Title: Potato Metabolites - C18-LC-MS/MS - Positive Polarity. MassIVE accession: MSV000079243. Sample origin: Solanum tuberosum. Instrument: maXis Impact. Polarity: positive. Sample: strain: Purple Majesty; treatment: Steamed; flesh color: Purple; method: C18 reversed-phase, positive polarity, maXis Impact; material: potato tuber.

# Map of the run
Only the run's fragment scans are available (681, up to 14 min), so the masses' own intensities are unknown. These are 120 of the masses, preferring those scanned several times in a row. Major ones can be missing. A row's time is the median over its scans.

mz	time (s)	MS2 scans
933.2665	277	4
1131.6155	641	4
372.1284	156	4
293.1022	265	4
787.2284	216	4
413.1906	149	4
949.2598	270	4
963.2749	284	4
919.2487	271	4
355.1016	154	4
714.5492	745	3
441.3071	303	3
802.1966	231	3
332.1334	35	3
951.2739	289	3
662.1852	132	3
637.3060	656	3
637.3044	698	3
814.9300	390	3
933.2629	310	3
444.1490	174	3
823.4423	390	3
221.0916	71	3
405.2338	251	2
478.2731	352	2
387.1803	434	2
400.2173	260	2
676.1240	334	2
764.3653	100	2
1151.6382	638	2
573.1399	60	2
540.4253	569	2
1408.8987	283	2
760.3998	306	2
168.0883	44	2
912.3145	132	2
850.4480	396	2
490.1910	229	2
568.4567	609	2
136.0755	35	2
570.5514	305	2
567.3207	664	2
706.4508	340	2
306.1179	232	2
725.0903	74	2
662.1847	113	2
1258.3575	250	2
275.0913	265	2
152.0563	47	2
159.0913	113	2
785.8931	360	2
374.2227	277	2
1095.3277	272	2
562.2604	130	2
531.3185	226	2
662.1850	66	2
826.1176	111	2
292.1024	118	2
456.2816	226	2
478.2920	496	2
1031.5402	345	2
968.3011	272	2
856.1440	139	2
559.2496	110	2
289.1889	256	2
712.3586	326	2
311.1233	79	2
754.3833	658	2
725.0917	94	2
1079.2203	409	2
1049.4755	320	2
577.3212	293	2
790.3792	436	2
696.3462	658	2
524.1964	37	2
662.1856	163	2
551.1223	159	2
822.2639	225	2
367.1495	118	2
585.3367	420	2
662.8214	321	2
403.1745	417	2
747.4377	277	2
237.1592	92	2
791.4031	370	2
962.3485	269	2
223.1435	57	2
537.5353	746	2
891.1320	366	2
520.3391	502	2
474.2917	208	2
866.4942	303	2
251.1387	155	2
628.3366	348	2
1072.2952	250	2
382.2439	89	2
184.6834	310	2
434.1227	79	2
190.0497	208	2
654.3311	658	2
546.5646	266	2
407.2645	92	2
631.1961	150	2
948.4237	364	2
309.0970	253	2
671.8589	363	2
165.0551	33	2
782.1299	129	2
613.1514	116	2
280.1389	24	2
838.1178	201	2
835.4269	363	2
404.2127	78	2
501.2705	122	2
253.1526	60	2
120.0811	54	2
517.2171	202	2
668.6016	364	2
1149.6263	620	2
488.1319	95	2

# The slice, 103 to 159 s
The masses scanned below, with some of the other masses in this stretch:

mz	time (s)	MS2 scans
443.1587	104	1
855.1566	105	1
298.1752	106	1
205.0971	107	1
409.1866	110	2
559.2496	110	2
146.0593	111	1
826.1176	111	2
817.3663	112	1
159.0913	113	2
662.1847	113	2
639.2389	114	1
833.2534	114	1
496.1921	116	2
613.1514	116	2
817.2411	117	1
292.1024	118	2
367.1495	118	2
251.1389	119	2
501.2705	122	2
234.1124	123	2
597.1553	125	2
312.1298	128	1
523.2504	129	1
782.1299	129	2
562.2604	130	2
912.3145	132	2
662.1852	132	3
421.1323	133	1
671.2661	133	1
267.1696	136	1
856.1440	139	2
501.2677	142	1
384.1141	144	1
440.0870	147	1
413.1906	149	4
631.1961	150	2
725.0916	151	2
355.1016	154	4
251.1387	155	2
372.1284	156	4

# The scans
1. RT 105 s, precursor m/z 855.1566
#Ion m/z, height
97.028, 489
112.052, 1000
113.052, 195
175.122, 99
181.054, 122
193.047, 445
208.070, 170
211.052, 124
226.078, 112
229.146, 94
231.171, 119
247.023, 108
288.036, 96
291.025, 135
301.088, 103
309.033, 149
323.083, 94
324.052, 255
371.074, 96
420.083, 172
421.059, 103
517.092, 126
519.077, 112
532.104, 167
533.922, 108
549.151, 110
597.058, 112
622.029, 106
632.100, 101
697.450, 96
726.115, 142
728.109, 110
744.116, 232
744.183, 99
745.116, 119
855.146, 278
Ion formula probably C27H37N8O20P2+. Estimated probability 0.58.
Structure candidates for C27H36N8O20P2 [M+H]+, most likely first: Nc1ccn(C2OC(COP(=O)(O)OC3C(COP(=O)(O)OC4C(CO)OC(n5ccc(=O)[nH]c5=O)C4O)OC(n4ccc(N)nc4=O)C3O)C(O)C2O)c(=O)n1 39%; Nc1ccn(C2OC(COP(=O)(O)OC3C(COP(=O)(O)OC4C(CO)OC(n5ccc(N)nc5=O)C4O)OC(n4ccc(=O)[nH]c4=O)C3O)C(O)C2O)c(=O)n1 11%; not listed 50%

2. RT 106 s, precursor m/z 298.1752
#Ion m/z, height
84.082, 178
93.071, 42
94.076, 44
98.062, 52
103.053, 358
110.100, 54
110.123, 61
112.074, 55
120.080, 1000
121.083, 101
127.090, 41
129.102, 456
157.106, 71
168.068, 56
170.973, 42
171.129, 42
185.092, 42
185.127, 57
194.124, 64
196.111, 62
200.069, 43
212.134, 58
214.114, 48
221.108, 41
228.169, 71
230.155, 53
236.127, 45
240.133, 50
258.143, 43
Candidate ion formulas, none certain: C14H24N3O4+, score 0.32. Low-mass fragments fit 120.080 C8H10N+. Often a marker: 120.080 (phenylalanine immonium); isomers are possible.

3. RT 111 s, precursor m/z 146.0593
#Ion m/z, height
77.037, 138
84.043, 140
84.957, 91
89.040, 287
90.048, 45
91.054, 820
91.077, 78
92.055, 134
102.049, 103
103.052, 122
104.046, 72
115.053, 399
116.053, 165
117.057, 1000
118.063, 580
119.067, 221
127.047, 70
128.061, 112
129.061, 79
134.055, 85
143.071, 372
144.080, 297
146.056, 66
Ion formula C9H8NO+; adduct and structure open. May be an in-source fragment.

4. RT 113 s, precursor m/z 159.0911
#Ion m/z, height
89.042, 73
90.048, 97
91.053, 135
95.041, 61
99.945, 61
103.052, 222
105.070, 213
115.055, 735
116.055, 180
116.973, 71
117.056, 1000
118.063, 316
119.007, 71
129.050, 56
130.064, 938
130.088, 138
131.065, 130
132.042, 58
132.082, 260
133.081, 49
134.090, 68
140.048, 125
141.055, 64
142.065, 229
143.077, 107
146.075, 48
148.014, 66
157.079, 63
Ion formula probably C10H11N2+. May be an in-source fragment. Estimated probability 0.70.

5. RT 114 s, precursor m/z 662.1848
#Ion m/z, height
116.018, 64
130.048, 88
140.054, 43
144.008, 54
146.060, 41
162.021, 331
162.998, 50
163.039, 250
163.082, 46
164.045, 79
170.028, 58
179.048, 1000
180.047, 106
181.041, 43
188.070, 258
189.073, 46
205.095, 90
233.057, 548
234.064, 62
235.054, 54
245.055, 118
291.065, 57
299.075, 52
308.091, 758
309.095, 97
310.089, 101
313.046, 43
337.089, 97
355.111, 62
Ion C26H36N3O15S+, likely [M+H]+ of C26H35N3O15S; structure open. Estimated probability 0.86.

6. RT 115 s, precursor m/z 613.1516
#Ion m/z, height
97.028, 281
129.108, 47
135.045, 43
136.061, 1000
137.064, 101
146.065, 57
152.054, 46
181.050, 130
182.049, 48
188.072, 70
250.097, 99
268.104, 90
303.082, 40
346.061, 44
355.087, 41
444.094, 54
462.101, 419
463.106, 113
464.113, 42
Ion C20H26N10O11P+, likely [M+H]+ of C20H25N10O11P; structure open. Estimated probability 0.94. Class: Purine nucleotides.
Structure candidates for C20H25N10O11P [M+H]+, most likely first: Nc1nc2c(ncn2C2OC(CO)C(O)C2OP(=O)(O)OCC2OC(n3cnc4c(N)ncnc43)C(O)C2O)c(=O)[nH]1 24%; Nc1nc2c(ncn2C2OC(COP(=O)(O)OC3C(CO)OC(n4cnc5c(N)ncnc54)C3O)C(O)C2O)c(=O)[nH]1 17%; Nc1nc2c(ncn2C2OC(CO)C(OP(=O)(O)OCC3OC(n4cnc5c(N)ncnc54)C(O)C3O)C2O)c(=O)[nH]1 7%; Nc1nc2c(ncn2C2OC(COP(=O)(O)OCC3OC(n4cnc5c(N)ncnc54)C(O)C3O)C(O)C2O)c(=O)[nH]1 3%; not listed 49%

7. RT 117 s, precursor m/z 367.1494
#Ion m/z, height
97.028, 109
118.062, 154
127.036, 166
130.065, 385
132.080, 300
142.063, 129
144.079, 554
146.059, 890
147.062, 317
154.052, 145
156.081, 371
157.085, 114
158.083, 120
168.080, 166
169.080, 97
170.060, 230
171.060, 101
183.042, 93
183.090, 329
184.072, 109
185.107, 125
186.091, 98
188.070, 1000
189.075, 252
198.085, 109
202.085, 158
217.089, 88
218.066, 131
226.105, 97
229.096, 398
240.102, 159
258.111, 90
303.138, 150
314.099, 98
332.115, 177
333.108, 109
[M+H]+ of C17H22N2O7; best candidate, uncertain: 1-beta-D-Glucopyranosyl-L-tryptophan, NC(Cc1cn(C2OC(CO)C(O)C(O)C2O)c2ccccc12)C(=O)O. Estimated probability 0.69. Class: Nucleoside and nucleotide analogues.
Structure candidates for C17H22N2O7 [M+H]+, most likely first: 1-beta-D-Glucopyranosyl-L-tryptophan, NC(Cc1cn(C2OC(CO)C(O)C(O)C2O)c2ccccc12)C(=O)O 69%; Tryptophan 2-C-mannoside, NC(Cc1c(C2OC(CO)C(O)C(O)C2O)[nH]c2ccccc12)C(=O)O 9%; not listed 22%

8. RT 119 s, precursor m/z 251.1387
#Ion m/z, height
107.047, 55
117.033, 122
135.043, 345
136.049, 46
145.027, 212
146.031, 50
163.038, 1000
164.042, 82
Fragments: 163.038 C9H7O3+, 135.043 C8H7O2+. [M+H]+ of C13H18N2O3, probably Caffeoyl putrescin, NCCCCNC(=O)C=Cc1ccc(O)c(O)c1. Estimated probability 0.88. Class: Cinnamic acids and derivatives.
Structure candidates for C13H18N2O3 [M+H]+, most likely first: Caffeoyl putrescin, NCCCCNC(=O)C=Cc1ccc(O)c(O)c1 88%; not listed 12%

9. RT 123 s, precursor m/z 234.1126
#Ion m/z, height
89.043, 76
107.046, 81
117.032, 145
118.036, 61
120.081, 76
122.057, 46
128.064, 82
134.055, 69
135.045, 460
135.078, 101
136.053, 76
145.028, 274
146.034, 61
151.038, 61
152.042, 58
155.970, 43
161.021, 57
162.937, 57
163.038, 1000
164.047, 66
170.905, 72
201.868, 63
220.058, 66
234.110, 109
Appears at about the same time as scan 8, and the two masses fit one molecule, C13H18N2O3, as [M+H]+ there and [M+H-NH3]+ here. So this ion is probably C13H16NO3+.

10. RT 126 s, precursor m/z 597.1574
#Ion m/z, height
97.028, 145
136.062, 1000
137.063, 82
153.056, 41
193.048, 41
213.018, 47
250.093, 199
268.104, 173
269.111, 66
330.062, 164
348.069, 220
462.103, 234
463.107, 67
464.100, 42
Tentatively Nc1ncnc2c1ncn2C1OC(COP(=O)(O)OC2C(CO)OC(n3cnc4c(N)ncnc43)C2O)C(O)C1O or a related isomer (C20H25N10O10P, [M+H]+). Estimated probability 0.52. Class: Purine nucleotides.
Structure candidates for C20H25N10O10P [M+H]+, most likely first: Nc1ncnc2c1ncn2C1OC(COP(=O)(O)OC2C(CO)OC(n3cnc4c(N)ncnc43)C2O)C(O)C1O 27%; Nc1ncnc2c1ncn2C1OC(COP(=O)(O)OC2C(O)C(CO)OC2n2cnc3c(N)ncnc32)C(O)C1O 18%; Nc1ncnc2c1ncn2C1OC(COP(=O)(O)OCC2OC(n3cnc4c(N)ncnc43)C(O)C2O)C(O)C1O 3%; Nc1ncnc2c1ncn2C1OC(CO)C(OP(=O)(O)OC2C(CO)OC(n3cnc4c(N)ncnc43)C2O)C1O 3%; not listed 49%

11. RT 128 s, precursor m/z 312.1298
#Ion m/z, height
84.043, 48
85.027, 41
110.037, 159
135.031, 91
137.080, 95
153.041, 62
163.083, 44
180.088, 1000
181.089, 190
Fragments: 180.088 C7H10N5O+, 137.080 C5H13O4+. Likely N2,N2-Dimethylguanosine, CN(C)c1nc2c(ncn2C2OC(CO)C(O)C2O)c(=O)[nH]1 or a close isomer (C12H17N5O5, [M+H]+). Estimated probability 0.70. Class: Purine nucleosides.
Structure candidates for C12H17N5O5 [M+H]+, most likely first: N2,N2-Dimethylguanosine, CN(C)c1nc2c(ncn2C2OC(CO)C(O)C2O)c(=O)[nH]1 41%; not listed 59%

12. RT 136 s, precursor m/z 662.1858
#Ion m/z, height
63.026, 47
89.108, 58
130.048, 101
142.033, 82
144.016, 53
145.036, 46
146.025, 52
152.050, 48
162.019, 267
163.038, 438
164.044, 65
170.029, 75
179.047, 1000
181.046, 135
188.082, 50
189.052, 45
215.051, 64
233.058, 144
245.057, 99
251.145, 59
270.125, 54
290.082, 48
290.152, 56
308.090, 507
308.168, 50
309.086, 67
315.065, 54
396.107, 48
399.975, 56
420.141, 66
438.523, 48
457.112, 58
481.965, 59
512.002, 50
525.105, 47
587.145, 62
Ion C26H36N3O15S+, likely [M+H]+ of C26H35N3O15S; structure open. Estimated probability 0.85. Class: Carboxylic acids and derivatives.

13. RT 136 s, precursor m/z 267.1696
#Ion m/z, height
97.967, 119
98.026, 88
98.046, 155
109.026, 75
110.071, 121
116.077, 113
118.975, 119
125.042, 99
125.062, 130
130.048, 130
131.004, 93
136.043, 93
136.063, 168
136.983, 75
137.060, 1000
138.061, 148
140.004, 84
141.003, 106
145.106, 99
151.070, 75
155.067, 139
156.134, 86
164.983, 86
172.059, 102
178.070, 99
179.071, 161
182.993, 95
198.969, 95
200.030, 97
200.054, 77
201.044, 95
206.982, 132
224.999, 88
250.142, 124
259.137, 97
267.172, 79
Assigned product ions: 250.142 C14H20NO3+, 179.071 C10H11O3+, 137.060 C8H9O2+. Ion formula probably C14H23N2O3+. Estimated probability 0.53.
Structure candidates for C14H22N2O3 [M+H]+, most likely first: COc1cc(CCC(=O)NCCCCN)ccc1O 10%; not listed 90%

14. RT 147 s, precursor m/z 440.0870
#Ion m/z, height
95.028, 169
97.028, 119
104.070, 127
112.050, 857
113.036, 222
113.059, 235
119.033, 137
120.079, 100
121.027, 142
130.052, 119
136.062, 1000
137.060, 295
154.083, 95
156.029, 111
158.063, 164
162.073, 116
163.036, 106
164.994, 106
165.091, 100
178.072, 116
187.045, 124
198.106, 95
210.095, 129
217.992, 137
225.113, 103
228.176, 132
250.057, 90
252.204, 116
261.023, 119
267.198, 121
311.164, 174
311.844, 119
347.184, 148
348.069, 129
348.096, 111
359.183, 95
Low-mass fragments fit 104.070 C4H10NO2+.

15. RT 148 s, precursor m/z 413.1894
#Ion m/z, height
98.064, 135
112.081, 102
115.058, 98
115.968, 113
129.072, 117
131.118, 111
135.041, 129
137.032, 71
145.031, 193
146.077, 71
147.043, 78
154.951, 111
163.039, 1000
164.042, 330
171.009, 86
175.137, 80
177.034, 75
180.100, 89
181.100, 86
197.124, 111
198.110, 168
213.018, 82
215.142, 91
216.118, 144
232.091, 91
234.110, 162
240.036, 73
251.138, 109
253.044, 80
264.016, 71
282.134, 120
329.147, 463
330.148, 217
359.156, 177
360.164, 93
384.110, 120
Ion C19H29N2O8+, likely [M+H]+ of C19H28N2O8; structure open. This scan alone may not settle the call. Estimated probability 0.87.
Structure candidates for C19H28N2O8 [M+H]+, most likely first: O=C(C=Cc1ccc(O)c(O)c1)NCCCCNCC(=O)C(O)C(O)C(O)CO (in silico) 13%; not listed 87%

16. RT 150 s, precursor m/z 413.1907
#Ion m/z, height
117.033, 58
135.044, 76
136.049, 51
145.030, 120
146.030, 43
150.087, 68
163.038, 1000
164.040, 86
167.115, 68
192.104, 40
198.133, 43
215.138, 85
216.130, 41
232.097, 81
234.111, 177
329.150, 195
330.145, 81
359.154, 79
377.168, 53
Ion C19H29N2O8+, likely [M+H]+ of C19H28N2O8; structure open. Estimated probability 0.89.
Structure candidates for C19H28N2O8 [M+H]+, most likely first: O=C(C=Cc1ccc(O)c(O)c1)NCCCCNCC(=O)C(O)C(O)C(O)CO (in silico) 17%; not listed 83%

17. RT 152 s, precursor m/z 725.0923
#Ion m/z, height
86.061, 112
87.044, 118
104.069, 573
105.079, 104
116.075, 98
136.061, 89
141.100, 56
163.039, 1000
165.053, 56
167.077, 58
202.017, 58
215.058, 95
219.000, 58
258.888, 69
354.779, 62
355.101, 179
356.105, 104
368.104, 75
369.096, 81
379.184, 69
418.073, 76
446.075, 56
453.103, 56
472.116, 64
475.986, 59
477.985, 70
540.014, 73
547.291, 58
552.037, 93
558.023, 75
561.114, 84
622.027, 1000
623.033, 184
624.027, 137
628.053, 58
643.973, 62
Low-mass fragments fit 104.069 C4H10NO2+, 87.044 C4H7O2+.

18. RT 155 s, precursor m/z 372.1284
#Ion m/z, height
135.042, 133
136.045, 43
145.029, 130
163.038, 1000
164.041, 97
Ion formula C16H22NO9+; adduct and structure open. This scan alone may not settle the call. Estimated probability 0.97.
Structure candidates for C16H18O9 [M+NH4]+, most likely first: Chlorogenic Acid, O=C(C=Cc1ccc(O)c(O)c1)OC1CC(O)(C(=O)O)CC(O)C1O 10%; O=COC1(O)CC(O)C(O)C(OC(=O)C=Cc2ccc(O)c(O)c2)C1 5%; O=C(C=Cc1ccc(O)c(O)c1)OC1CC(O)CC(O)(C(=O)O)C1O 5%; O=C(C=Cc1cc(O)cc(O)c1)OC1CC(O)(C(=O)O)CC(O)C1O 4%; Cryptochlorogenic acid, O=C(C=Cc1ccc(O)c(O)c1)OC1C(O)CC(O)(C(=O)O)CC1O 3%; not listed 73%

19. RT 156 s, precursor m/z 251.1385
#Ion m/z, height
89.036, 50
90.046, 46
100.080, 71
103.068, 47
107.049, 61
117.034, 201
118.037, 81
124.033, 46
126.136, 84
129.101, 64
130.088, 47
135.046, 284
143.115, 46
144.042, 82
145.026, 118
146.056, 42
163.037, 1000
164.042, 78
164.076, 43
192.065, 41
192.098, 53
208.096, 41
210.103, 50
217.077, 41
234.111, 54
Ion formula probably C13H19N2O3+. Another ion of the same compound would help confirm this. Estimated probability 0.71.

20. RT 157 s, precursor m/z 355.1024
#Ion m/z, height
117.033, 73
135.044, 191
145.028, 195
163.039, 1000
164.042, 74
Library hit: Chlorogenic Acid; C16H18O9; [M+H]+; O=C(C=Cc1ccc(O)c(O)c1)OC1CC(O)(C(=O)O)CC(O)C1O. The spectrum does not separate it from Cryptochlorogenic acid (O=C(C=Cc1ccc(O)c(O)c1)OC1C(O)CC(O)(C(=O)O)CC1O).

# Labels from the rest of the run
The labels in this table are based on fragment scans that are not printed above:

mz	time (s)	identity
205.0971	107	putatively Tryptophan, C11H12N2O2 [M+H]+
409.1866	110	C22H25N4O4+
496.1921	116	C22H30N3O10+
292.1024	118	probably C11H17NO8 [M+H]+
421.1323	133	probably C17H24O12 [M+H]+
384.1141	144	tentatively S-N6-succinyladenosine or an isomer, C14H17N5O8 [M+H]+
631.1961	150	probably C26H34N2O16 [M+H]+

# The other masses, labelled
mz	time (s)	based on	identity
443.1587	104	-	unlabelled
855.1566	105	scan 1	tentatively C27H37N8O20P2+
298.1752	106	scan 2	unlabelled
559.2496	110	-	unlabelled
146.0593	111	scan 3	probably C9H8NO+
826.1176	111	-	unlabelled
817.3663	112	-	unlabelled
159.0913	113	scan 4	tentatively C10H11N2+
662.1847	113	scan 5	probably C26H35N3O15S [M+H]+
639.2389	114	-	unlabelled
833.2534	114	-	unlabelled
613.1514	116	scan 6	probably C20H25N10O11P [M+H]+
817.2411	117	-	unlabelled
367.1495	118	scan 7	tentatively 1-beta-D-Glucopyranosyl-L-tryptophan, C17H22N2O7 [M+H]+
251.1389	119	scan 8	likely Caffeoyl putrescin, C13H18N2O3 [M+H]+
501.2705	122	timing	probably [2M+H]+ of the molecule that gives 251.1389 (likely Caffeoyl putrescin)
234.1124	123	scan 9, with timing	probably [M+H-NH3]+ of the molecule that gives 251.1389 (likely Caffeoyl putrescin)
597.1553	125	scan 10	tentatively Nc1ncnc2c1ncn2C1OC(COP(=O)(O)OC2C(CO)OC(n3cnc4c(N)ncnc43)C2O)C(O)C1O or an isomer, C20H25N10O10P [M+H]+
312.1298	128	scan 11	likely N2,N2-Dimethylguanosine or an isomer, C12H17N5O5 [M+H]+
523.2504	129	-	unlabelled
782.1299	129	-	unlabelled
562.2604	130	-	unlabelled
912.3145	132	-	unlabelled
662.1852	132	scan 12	probably C26H35N3O15S [M+H]+
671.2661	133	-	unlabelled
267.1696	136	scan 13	tentatively C14H23N2O3+
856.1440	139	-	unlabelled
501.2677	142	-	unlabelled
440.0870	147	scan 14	unlabelled
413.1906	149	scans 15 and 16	probably C19H28N2O8 [M+H]+
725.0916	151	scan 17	unlabelled
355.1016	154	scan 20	putatively Chlorogenic Acid or an isomer, C16H18O9 [M+H]+
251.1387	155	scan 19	tentatively C13H19N2O3+
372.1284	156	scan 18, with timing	probably [M+NH4]+ of the molecule that gives 355.1016 (putatively Chlorogenic Acid or an isomer)

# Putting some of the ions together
- At 119 s, 3 masses probably come from one molecule, likely Caffeoyl putrescin (C13H18N2O3): 251.1389 [M+H]+, 501.2705 [2M+H]+ and 234.1124 [M+H-NH3]+.
- At 154 s, 2 masses probably come from one molecule, putatively Chlorogenic Acid or an isomer (C16H18O9): 355.1016 [M+H]+ and 372.1284 [M+NH4]+.